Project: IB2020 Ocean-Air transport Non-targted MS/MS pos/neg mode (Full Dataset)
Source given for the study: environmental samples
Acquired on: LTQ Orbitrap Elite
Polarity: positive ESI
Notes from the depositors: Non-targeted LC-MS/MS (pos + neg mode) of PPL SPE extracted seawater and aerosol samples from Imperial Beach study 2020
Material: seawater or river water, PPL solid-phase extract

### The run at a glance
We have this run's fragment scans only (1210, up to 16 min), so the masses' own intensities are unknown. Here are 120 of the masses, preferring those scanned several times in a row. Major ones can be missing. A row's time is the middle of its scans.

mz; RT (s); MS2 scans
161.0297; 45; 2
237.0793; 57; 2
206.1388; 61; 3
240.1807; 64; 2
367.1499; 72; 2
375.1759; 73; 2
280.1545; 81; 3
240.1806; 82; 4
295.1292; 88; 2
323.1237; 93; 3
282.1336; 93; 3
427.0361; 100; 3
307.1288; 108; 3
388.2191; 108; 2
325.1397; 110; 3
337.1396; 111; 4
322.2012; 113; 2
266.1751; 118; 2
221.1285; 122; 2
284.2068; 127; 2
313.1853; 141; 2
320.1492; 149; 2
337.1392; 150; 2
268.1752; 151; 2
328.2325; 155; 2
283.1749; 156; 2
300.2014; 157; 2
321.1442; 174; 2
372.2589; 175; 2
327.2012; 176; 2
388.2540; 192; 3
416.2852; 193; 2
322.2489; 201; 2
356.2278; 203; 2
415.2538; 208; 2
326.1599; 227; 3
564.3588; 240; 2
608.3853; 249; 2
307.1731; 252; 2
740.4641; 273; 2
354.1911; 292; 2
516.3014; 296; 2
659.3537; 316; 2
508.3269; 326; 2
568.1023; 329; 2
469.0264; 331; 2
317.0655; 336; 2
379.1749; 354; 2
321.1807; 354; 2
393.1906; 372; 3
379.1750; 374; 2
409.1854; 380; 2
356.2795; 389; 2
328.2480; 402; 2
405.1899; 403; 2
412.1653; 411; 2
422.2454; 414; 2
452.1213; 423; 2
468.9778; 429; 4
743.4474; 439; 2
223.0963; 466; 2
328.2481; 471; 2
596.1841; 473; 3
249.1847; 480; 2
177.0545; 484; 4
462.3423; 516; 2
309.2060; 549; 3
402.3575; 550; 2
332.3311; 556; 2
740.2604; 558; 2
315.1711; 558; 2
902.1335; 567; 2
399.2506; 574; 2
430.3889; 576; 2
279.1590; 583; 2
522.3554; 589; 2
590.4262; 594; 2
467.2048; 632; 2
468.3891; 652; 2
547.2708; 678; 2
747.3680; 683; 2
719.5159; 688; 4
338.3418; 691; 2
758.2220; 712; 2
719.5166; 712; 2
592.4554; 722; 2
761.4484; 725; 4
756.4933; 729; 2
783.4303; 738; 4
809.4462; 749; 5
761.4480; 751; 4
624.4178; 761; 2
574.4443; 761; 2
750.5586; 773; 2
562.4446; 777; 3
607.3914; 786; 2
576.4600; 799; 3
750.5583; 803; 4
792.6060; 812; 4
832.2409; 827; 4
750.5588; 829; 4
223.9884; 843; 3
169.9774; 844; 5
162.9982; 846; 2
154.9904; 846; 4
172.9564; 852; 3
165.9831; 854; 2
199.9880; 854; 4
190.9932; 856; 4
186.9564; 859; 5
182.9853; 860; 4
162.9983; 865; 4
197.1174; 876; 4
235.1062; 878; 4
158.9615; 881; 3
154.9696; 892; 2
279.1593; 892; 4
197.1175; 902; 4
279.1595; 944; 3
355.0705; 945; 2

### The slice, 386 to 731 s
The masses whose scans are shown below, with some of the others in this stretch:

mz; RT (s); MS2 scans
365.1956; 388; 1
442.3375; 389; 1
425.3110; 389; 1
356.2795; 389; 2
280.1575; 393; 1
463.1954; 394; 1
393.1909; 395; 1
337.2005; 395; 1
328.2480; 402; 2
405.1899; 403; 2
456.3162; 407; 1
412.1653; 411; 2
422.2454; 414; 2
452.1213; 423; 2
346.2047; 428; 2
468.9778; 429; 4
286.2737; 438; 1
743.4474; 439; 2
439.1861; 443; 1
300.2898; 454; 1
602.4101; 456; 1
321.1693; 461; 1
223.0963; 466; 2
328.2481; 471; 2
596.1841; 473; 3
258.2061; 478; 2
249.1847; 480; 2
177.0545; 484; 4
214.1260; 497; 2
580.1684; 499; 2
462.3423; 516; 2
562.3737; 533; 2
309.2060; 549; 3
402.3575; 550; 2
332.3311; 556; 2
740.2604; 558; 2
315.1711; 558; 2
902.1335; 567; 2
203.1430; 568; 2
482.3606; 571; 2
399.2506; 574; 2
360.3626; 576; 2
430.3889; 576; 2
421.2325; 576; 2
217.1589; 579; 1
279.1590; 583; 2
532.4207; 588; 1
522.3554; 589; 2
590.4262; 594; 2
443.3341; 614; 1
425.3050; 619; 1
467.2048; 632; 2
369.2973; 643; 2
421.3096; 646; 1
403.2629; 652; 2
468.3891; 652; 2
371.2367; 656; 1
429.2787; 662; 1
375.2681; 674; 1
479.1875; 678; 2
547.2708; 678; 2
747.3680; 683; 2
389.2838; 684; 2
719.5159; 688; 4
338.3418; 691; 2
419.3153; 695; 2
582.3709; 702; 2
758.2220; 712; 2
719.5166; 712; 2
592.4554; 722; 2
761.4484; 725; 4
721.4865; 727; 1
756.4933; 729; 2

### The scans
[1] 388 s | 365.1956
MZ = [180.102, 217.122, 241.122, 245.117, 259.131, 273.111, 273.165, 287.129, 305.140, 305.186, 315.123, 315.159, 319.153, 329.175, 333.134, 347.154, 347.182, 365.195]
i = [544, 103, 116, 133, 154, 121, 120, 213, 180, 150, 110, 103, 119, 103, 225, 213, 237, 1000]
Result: Best ion formula, uncertain: C20H29O6+. Possibly formed in the source.

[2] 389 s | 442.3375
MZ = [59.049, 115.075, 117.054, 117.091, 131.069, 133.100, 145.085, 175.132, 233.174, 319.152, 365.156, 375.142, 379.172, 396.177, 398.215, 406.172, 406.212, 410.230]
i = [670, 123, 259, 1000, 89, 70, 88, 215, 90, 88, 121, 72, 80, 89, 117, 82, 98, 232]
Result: [M+NH4]+ of C21H44O8, probably PPG (7), CC(O)COC(C)COC(C)COC(C)COC(C)COC(C)COC(C)CO. Estimated probability 0.83.
Ranked candidates for C21H44O8 [M+NH4]+:
  83% PPG (7), CC(O)COC(C)COC(C)COC(C)COC(C)COC(C)COC(C)CO
  17% other
Fragment ions:
  59.049 C3H7O+
  115.075 C6H11O2+
  117.054 C5H9O3+
  117.091 C6H13O2+
  131.069 C6H11O3+
  133.100 C10H13+
  145.085 C7H13O3+
  175.132 C9H19O3+
  233.174 C12H25O4+

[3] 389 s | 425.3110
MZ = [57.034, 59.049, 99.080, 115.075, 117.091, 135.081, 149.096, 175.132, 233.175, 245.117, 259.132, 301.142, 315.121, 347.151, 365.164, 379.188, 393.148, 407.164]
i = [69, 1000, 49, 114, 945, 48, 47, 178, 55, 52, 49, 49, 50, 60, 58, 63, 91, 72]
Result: Appears at about the same time as scan 2, and the two masses fit one molecule, C21H44O8, as [M+NH4]+ there and [M+H]+ here. [M+H]+ of C21H44O8, probably PPG (7), CC(O)COC(C)COC(C)COC(C)COC(C)COC(C)COC(C)CO. Estimated probability 0.86. Class: Organooxygen compounds.
Ranked candidates for C21H44O8 [M+H]+:
  86% PPG (7), CC(O)COC(C)COC(C)COC(C)COC(C)COC(C)COC(C)CO
  14% other
Fragment ions:
  57.034 C3H5O+
  59.049 C3H7O+
  99.080 C6H11O+
  115.075 C6H11O2+
  117.091 C6H13O2+
  135.081 C9H11O+
  149.096 C10H13O+
  175.132 C9H19O3+
  233.175 C12H25O4+

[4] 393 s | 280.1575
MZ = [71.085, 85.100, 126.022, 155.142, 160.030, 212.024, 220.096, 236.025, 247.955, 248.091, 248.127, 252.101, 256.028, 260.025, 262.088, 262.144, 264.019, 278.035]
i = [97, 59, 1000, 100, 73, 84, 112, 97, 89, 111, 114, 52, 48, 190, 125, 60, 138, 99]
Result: Tentatively Tau-C10:0, CCCCCCCCCC(=O)NCCS(=O)(=O)O (C12H25NO4S, [M+H]+). Estimated probability 0.53. Class: Fatty Acyls.
Ranked candidates for C12H25NO4S [M+H]+:
  53% Tau-C10:0, CCCCCCCCCC(=O)NCCS(=O)(=O)O
  47% other
Fragment ions:
  71.085 C5H11+
  85.100 C6H13+
  126.022 C2H8NO3S+
  155.142 C10H19O+

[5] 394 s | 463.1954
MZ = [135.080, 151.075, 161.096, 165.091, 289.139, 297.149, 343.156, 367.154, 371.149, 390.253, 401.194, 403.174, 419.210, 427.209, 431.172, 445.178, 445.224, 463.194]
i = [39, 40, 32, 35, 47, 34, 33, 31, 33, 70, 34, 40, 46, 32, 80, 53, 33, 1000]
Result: Composition C24H31O9+; not identified further. This scan alone may not settle the call.

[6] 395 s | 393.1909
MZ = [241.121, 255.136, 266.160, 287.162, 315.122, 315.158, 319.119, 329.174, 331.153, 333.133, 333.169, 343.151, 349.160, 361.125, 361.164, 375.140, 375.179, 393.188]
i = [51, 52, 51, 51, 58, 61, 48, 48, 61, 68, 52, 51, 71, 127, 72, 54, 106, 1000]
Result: C21H29O7+; most likely C21H28O7 as [M+H]+. No structure assigned. Estimated probability 0.74.
Fragment ions:
  241.121 C16H17O2+
  287.162 C18H23O3+
  315.122 C18H19O5+
  315.158 C19H23O4+
  329.174 C20H25O4+
  331.153 C19H23O5+
  333.133 C18H21O6+
  333.169 C19H25O5+
  361.164 C20H25O6+
  375.179 C21H27O6+
  393.188 precursor

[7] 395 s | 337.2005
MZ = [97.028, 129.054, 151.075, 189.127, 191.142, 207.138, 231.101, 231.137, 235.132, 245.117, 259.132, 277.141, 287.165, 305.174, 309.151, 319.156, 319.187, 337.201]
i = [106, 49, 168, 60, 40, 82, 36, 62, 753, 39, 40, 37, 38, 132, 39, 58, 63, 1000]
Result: C19H29O5+; most likely C19H28O5 as [M+H]+. No structure assigned. Estimated probability 0.81.
Fragment ions:
  97.028 C5H5O2+
  129.054 C6H9O3+
  151.075 C9H11O2+
  189.127 C13H17O+
  191.142 C13H19O+
  207.138 C13H19O2+
  231.137 C15H19O2+
  235.132 C14H19O3+
  259.132 C16H19O3+
  305.174 C18H25O4+
  337.201 precursor

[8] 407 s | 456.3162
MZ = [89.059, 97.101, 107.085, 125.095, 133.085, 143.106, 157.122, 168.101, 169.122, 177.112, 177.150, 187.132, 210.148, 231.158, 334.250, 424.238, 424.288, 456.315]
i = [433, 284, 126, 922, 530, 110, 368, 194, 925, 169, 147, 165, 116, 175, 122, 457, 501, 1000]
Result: Composition C21H46NO9+; not identified further. Estimated probability 1.00.
Fragment ions:
  89.059 C4H9O2+
  97.101 C7H13+
  107.085 C8H11+
  125.095 C8H13O+
  133.085 C6H13O3+
  143.106 C8H15O2+
  157.122 C9H17O2+
  168.101 C9H14NO2+
  169.122 C10H17O2+
  177.112 C8H17O4+
  177.150 C12H19N+•
  187.132 C10H19O3+
  210.148 C12H20NO2+
  231.158 C12H23O4+
  424.288 C20H42NO8+
  456.315 precursor

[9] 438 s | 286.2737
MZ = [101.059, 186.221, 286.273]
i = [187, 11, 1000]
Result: Composition C17H36NO2+; not identified further. Estimated probability 1.00.
Fragment ions:
  101.059 C5H9O2+
  186.221 C12H28N+
  286.273 precursor

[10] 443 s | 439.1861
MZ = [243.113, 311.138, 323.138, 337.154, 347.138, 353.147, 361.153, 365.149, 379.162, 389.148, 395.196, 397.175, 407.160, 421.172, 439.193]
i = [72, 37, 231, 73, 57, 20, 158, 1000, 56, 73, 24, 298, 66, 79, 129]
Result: C24H27N2O6+; most likely C24H26N2O6 as [M+H]+. No structure assigned. Estimated probability 0.88.
Fragment ions:
  243.113 C14H15N2O2+
  323.138 C19H19N2O3+
  337.154 C20H21N2O3+
  347.138 C21H19N2O3+
  361.153 C22H21N2O3+
  365.149 C21H21N2O4+
  389.148 C23H21N2O4+
  397.175 C22H25N2O5+
  407.160 C23H23N2O5+

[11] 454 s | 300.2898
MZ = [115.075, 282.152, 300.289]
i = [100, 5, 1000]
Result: Composition C18H38NO2+; not identified further. Estimated probability 1.00.
Fragment ions:
  115.075 C6H11O2+
  300.289 precursor

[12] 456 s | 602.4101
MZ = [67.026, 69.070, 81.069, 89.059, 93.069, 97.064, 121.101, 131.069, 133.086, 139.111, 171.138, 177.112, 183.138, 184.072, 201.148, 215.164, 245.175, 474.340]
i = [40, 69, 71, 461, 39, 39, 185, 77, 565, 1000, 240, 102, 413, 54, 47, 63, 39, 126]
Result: C28H60NO12+; most likely C28H56O12 as [M+NH4]+. No structure assigned. Estimated probability 0.97. Class: Fatty Acyls.
Fragment ions:
  69.070 C5H9+
  81.069 C6H9+
  89.059 C4H9O2+
  121.101 C9H13+
  131.069 C6H11O3+
  133.086 C6H13O3+
  139.111 C9H15O+
  171.138 C10H19O2+
  177.112 C8H17O4+
  183.138 C11H19O2+
  201.148 C11H21O3+
  215.164 C12H23O3+
  474.340 C25H48NO7+

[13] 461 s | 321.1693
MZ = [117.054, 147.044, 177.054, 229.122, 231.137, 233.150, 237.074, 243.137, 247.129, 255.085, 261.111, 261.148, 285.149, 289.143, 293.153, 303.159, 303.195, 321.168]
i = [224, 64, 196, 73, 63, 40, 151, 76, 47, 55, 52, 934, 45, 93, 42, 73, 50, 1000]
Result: C18H25O5+; most likely C18H24O5 as [M+H]+. No structure assigned. Estimated probability 0.83.
Fragment ions:
  117.054 C5H9O3+
  147.044 C9H7O2+
  177.054 C10H9O3+
  229.122 C15H17O2+
  231.137 C15H19O2+
  237.074 C12H13O5+
  243.137 C16H19O2+
  261.111 C15H17O4+
  261.148 C16H21O3+
  289.143 C17H21O4+
  321.168 precursor

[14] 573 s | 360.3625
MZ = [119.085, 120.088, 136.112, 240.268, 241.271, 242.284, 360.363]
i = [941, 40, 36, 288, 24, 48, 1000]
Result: Composition C25H46N+; not identified further. Estimated probability 1.00. Class: Benzene and substituted derivatives.
Fragment ions:
  119.085 C9H11+
  240.268 C16H34N+
  242.284 C16H36N+
  360.363 precursor

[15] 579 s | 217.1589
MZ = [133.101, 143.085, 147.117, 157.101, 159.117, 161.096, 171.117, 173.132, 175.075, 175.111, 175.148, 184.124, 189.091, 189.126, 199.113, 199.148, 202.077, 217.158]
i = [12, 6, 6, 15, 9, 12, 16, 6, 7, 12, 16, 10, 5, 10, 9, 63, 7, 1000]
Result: Composition C15H21O+; not identified further. Estimated probability 1.00.
Fragment ions:
  133.101 C10H13+
  143.085 C11H11+
  147.117 C11H15+
  157.101 C12H13+
  159.117 C12H15+
  161.096 C11H13O+
  171.117 C13H15+
  173.132 C13H17+
  175.111 C12H15O+
  175.148 C13H19+
  184.124 C14H16+•
  189.126 C13H17O+
  199.148 C15H19+
  217.158 precursor

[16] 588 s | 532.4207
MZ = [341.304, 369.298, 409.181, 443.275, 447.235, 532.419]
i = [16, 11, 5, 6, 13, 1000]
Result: Best ion formula, uncertain: C29H58NO7+. Estimated probability 0.69.
Fragment ions:
  341.304 C21H41O3+
  369.298 C22H41O4+
  532.419 precursor

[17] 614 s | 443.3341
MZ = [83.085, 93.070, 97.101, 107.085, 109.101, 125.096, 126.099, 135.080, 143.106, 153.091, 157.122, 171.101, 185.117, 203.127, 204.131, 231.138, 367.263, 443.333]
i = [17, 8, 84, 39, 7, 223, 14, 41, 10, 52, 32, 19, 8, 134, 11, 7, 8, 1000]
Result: C23H48NaO6+; most likely C23H48O6 as [M+Na]+. No structure assigned. Estimated probability 0.91. Class: Organooxygen compounds. Another ion of the same compound would help confirm this.
Fragment ions:
  83.085 C6H11+
  97.101 C7H13+
  107.085 C8H11+
  125.096 C8H13O+
  135.080 C9H11O+
  143.106 C8H15O2+
  153.091 C9H13O2+
  157.122 C9H17O2+
  171.101 C9H15O3+
  203.127 C10H19O4+
  443.333 precursor

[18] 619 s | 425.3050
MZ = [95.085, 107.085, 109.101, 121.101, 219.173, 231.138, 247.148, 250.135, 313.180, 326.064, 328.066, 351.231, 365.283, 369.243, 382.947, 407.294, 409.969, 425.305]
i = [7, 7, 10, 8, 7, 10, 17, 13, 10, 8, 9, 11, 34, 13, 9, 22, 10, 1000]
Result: Composition C28H41O3+; not identified further. Estimated probability 0.94.
Fragment ions:
  95.085 C7H11+
  107.085 C8H11+
  109.101 C8H13+
  121.101 C9H13+
  219.173 C15H23O+
  313.180 C20H25O3+
  351.231 C24H31O2+
  365.283 C26H37O+
  407.294 C28H39O2+
  425.305 precursor

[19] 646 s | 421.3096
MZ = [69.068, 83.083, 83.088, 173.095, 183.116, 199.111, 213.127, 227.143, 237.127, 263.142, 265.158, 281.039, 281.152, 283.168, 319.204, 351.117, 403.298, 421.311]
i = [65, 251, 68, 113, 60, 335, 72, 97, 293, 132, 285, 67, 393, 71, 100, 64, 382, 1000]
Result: Composition C29H41O2+; not identified further. Estimated probability 0.94.
Fragment ions:
  173.095 C12H13O+
  183.116 C14H15+
  199.111 C14H15O+
  213.127 C15H17O+
  227.143 C16H19O+
  237.127 C17H17O+
  263.142 C19H19O+
  265.158 C19H21O+
  281.152 C19H21O2+
  283.168 C19H23O2+
  319.204 C23H27O+
  403.298 C29H39O+
  421.311 precursor

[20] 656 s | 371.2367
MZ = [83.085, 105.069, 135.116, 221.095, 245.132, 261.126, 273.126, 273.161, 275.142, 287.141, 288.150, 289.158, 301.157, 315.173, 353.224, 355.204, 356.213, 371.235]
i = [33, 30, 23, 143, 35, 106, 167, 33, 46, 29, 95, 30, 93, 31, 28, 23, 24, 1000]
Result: Best ion formula, uncertain: C27H31O+. Estimated probability 0.79.
Fragment ions:
  83.085 C6H11+
  105.069 C8H9+
  135.116 C10H15+
  221.095 C16H13O+
  245.132 C19H17+
  261.126 C19H17O+
  273.126 C20H17O+
  275.142 C20H19O+
  287.141 C21H19O+
  288.150 C21H20O+•
  289.158 C21H21O+
  301.157 C22H21O+
  315.173 C23H23O+
  355.204 C26H27O+
  356.213 C26H28O+•
  371.235 precursor

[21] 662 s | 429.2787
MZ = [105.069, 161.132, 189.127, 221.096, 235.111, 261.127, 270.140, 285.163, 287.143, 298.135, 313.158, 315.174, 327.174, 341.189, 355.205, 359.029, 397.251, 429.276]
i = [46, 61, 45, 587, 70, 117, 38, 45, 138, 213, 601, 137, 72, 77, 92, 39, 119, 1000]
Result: The ion is best explained as C30H37O2+.
Fragment ions:
  105.069 C8H9+
  161.132 C12H17+
  189.127 C13H17O+
  221.096 C16H13O+
  235.111 C17H15O+
  261.127 C19H17O+
  285.163 C22H21+
  287.143 C21H19O+
  298.135 C22H18O+•
  313.158 C23H21O+
  315.174 C23H23O+
  327.174 C24H23O+
  341.189 C25H25O+
  355.205 C26H27O+
  397.251 C29H33O+
  429.276 precursor

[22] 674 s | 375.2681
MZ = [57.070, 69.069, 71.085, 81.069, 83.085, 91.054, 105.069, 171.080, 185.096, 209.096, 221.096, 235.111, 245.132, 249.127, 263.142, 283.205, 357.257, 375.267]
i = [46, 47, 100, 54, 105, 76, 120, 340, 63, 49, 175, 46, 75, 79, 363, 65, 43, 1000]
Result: Best ion formula, uncertain: C27H35O+. Estimated probability 0.76.
Fragment ions:
  57.070 C4H9+
  69.069 C5H9+
  71.085 C5H11+
  81.069 C6H9+
  83.085 C6H11+
  91.054 C7H7+
  105.069 C8H9+
  171.080 C12H11O+
  185.096 C13H13O+
  209.096 C15H13O+
  221.096 C16H13O+
  235.111 C17H15O+
  245.132 C19H17+
  249.127 C18H17O+
  263.142 C19H19O+
  283.205 C20H27O+
  357.257 C27H33+
  375.267 precursor

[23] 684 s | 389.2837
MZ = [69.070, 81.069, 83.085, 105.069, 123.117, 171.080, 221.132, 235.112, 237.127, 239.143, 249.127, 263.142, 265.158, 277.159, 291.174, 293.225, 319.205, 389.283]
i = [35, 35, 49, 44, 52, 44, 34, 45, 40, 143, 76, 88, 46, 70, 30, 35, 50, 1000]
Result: Best ion formula, uncertain: C28H37O+. Estimated probability 0.82.
Fragment ions:
  69.070 C5H9+
  81.069 C6H9+
  83.085 C6H11+
  105.069 C8H9+
  123.117 C9H15+
  171.080 C12H11O+
  221.132 C17H17+
  235.112 C17H15O+
  237.127 C17H17O+
  239.143 C17H19O+
  249.127 C18H17O+
  263.142 C19H19O+
  265.158 C19H21O+
  291.174 C21H23O+
  293.225 C22H29+
  319.205 C23H27O+
  389.283 precursor

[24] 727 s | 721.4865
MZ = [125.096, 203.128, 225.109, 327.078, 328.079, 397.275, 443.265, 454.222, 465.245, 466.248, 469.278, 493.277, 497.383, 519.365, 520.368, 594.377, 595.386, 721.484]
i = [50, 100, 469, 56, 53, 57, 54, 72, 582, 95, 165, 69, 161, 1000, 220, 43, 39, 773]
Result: C39H70NaO10+; most likely C39H70O10 as [M+Na]+. No structure assigned. Estimated probability 0.96. Class: Glycerolipids.
Ranked candidates for C39H70O10 [M+Na]+:
  16% CCCCCCCCCCCCCCCC(=O)OCC(COC(=O)CCCCCCCC(=O)OC)OC(=O)CCCCCCCC(=O)OC (in silico)
  5% CCCCCCCCCCCCCCCC(=O)OC(COC(=O)CCCCCCCC(=O)OC)COC(=O)CCCCCCCC(=O)OC (in silico)
  79% other
Fragment ions:
  125.096 C8H13O+
  203.128 C10H19O4+
  225.109 C10H18NaO4+
  465.245 C23H38NaO8+
  469.278 C25H41O8+
  493.277 C25H42NaO8+
  497.383 C29H53O6+
  519.365 C29H52NaO6+
  721.484 precursor

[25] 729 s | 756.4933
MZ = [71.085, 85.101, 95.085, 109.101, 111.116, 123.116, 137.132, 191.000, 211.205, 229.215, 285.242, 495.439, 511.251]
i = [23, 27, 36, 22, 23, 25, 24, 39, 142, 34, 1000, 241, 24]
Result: SQDG 14:0_14:0, C37H70O12S, [M+NH4]+; sulfoquinovosyldiacylglycerol by its class-specific fragments.
Fragment ions:
  211.205 C14H27O+
  285.242 C17H33O3+
  495.439 C31H59O4+

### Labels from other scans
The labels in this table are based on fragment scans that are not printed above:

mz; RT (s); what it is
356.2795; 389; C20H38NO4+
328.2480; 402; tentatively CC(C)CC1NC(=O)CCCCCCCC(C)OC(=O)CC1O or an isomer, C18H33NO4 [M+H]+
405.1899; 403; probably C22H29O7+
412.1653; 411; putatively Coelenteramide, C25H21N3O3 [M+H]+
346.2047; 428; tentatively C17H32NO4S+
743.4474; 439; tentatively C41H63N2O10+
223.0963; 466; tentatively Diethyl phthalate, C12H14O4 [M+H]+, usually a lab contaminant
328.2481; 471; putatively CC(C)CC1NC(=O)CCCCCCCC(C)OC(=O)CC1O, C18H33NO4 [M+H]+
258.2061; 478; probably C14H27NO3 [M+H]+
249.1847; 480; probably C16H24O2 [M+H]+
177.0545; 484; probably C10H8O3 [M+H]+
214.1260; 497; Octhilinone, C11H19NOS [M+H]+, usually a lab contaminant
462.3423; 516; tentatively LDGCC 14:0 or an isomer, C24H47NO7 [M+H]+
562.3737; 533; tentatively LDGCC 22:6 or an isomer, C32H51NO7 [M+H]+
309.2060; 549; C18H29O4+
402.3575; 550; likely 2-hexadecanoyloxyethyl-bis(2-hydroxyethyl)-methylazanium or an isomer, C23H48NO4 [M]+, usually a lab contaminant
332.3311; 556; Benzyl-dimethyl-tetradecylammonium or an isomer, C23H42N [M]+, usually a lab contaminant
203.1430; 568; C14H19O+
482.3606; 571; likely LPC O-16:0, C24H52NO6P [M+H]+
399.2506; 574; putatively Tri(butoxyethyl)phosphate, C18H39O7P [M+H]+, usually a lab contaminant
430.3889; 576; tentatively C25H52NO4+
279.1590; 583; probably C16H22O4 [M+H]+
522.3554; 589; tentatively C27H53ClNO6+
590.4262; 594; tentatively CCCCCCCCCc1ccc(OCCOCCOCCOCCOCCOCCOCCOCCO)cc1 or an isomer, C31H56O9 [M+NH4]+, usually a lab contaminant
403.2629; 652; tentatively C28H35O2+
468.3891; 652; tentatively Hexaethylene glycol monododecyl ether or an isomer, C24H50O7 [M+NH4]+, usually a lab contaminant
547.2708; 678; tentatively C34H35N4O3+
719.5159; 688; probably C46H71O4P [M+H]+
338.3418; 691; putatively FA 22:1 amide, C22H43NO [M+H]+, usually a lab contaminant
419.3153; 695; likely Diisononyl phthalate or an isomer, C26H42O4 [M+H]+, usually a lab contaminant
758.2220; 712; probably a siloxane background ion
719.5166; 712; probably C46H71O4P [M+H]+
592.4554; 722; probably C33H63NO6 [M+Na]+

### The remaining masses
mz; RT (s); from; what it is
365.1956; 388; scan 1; tentatively C20H29O6+
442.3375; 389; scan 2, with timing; probably [M+NH4]+ of the molecule that gives 425.3110 (likely PPG (7)), usually a lab contaminant
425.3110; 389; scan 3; likely PPG (7), C21H44O8 [M+H]+, usually a lab contaminant
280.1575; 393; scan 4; tentatively Tau-C10:0, C12H25NO4S [M+H]+
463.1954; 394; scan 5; probably C24H31O9+
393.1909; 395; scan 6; probably C21H28O7 [M+H]+
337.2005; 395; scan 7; probably C19H28O5 [M+H]+
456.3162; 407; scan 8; C21H46NO9+
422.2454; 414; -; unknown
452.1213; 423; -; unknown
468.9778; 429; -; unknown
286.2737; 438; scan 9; C17H36NO2+
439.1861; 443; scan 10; probably C24H26N2O6 [M+H]+
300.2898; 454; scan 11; C18H38NO2+
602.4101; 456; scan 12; probably C28H56O12 [M+NH4]+
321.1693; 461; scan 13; probably C18H24O5 [M+H]+
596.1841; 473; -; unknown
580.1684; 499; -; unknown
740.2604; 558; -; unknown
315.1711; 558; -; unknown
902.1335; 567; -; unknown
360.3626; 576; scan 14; C25H46N+
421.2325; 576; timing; probably [M+Na]+ of the molecule that gives 399.2506 (putatively Tri(butoxyethyl)phosphate), usually a lab contaminant
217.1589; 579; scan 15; C15H21O+
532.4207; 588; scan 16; tentatively C29H58NO7+
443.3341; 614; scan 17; probably C23H48O6 [M+Na]+
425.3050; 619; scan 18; C28H41O3+
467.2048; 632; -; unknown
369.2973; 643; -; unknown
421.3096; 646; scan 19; C29H41O2+
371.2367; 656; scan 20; tentatively C27H31O+
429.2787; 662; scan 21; C30H37O2+
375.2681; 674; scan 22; tentatively C27H35O+
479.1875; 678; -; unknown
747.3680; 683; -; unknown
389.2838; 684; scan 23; tentatively C28H37O+
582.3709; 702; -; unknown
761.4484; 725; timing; probably [M+Na]+ of the molecule that gives 756.4933 (SQDG 14:0_14:0)
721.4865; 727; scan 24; probably C39H70O10 [M+Na]+
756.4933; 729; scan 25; SQDG 14:0_14:0, C37H70O12S [M+NH4]+

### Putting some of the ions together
- At 389 s, 2 masses probably come from one molecule, likely PPG (7) (C21H44O8), usually a lab contaminant: 425.3110 [M+H]+ and 442.3375 [M+NH4]+.
- At 574 s, 2 masses probably come from one molecule, putatively Tri(butoxyethyl)phosphate (C18H39O7P), usually a lab contaminant: 399.2506 [M+H]+ and 421.2325 [M+Na]+.
- At 729 s, 2 masses probably come from one molecule, SQDG 14:0_14:0 (C37H70O12S): 756.4933 [M+NH4]+ and 761.4484 [M+Na]+.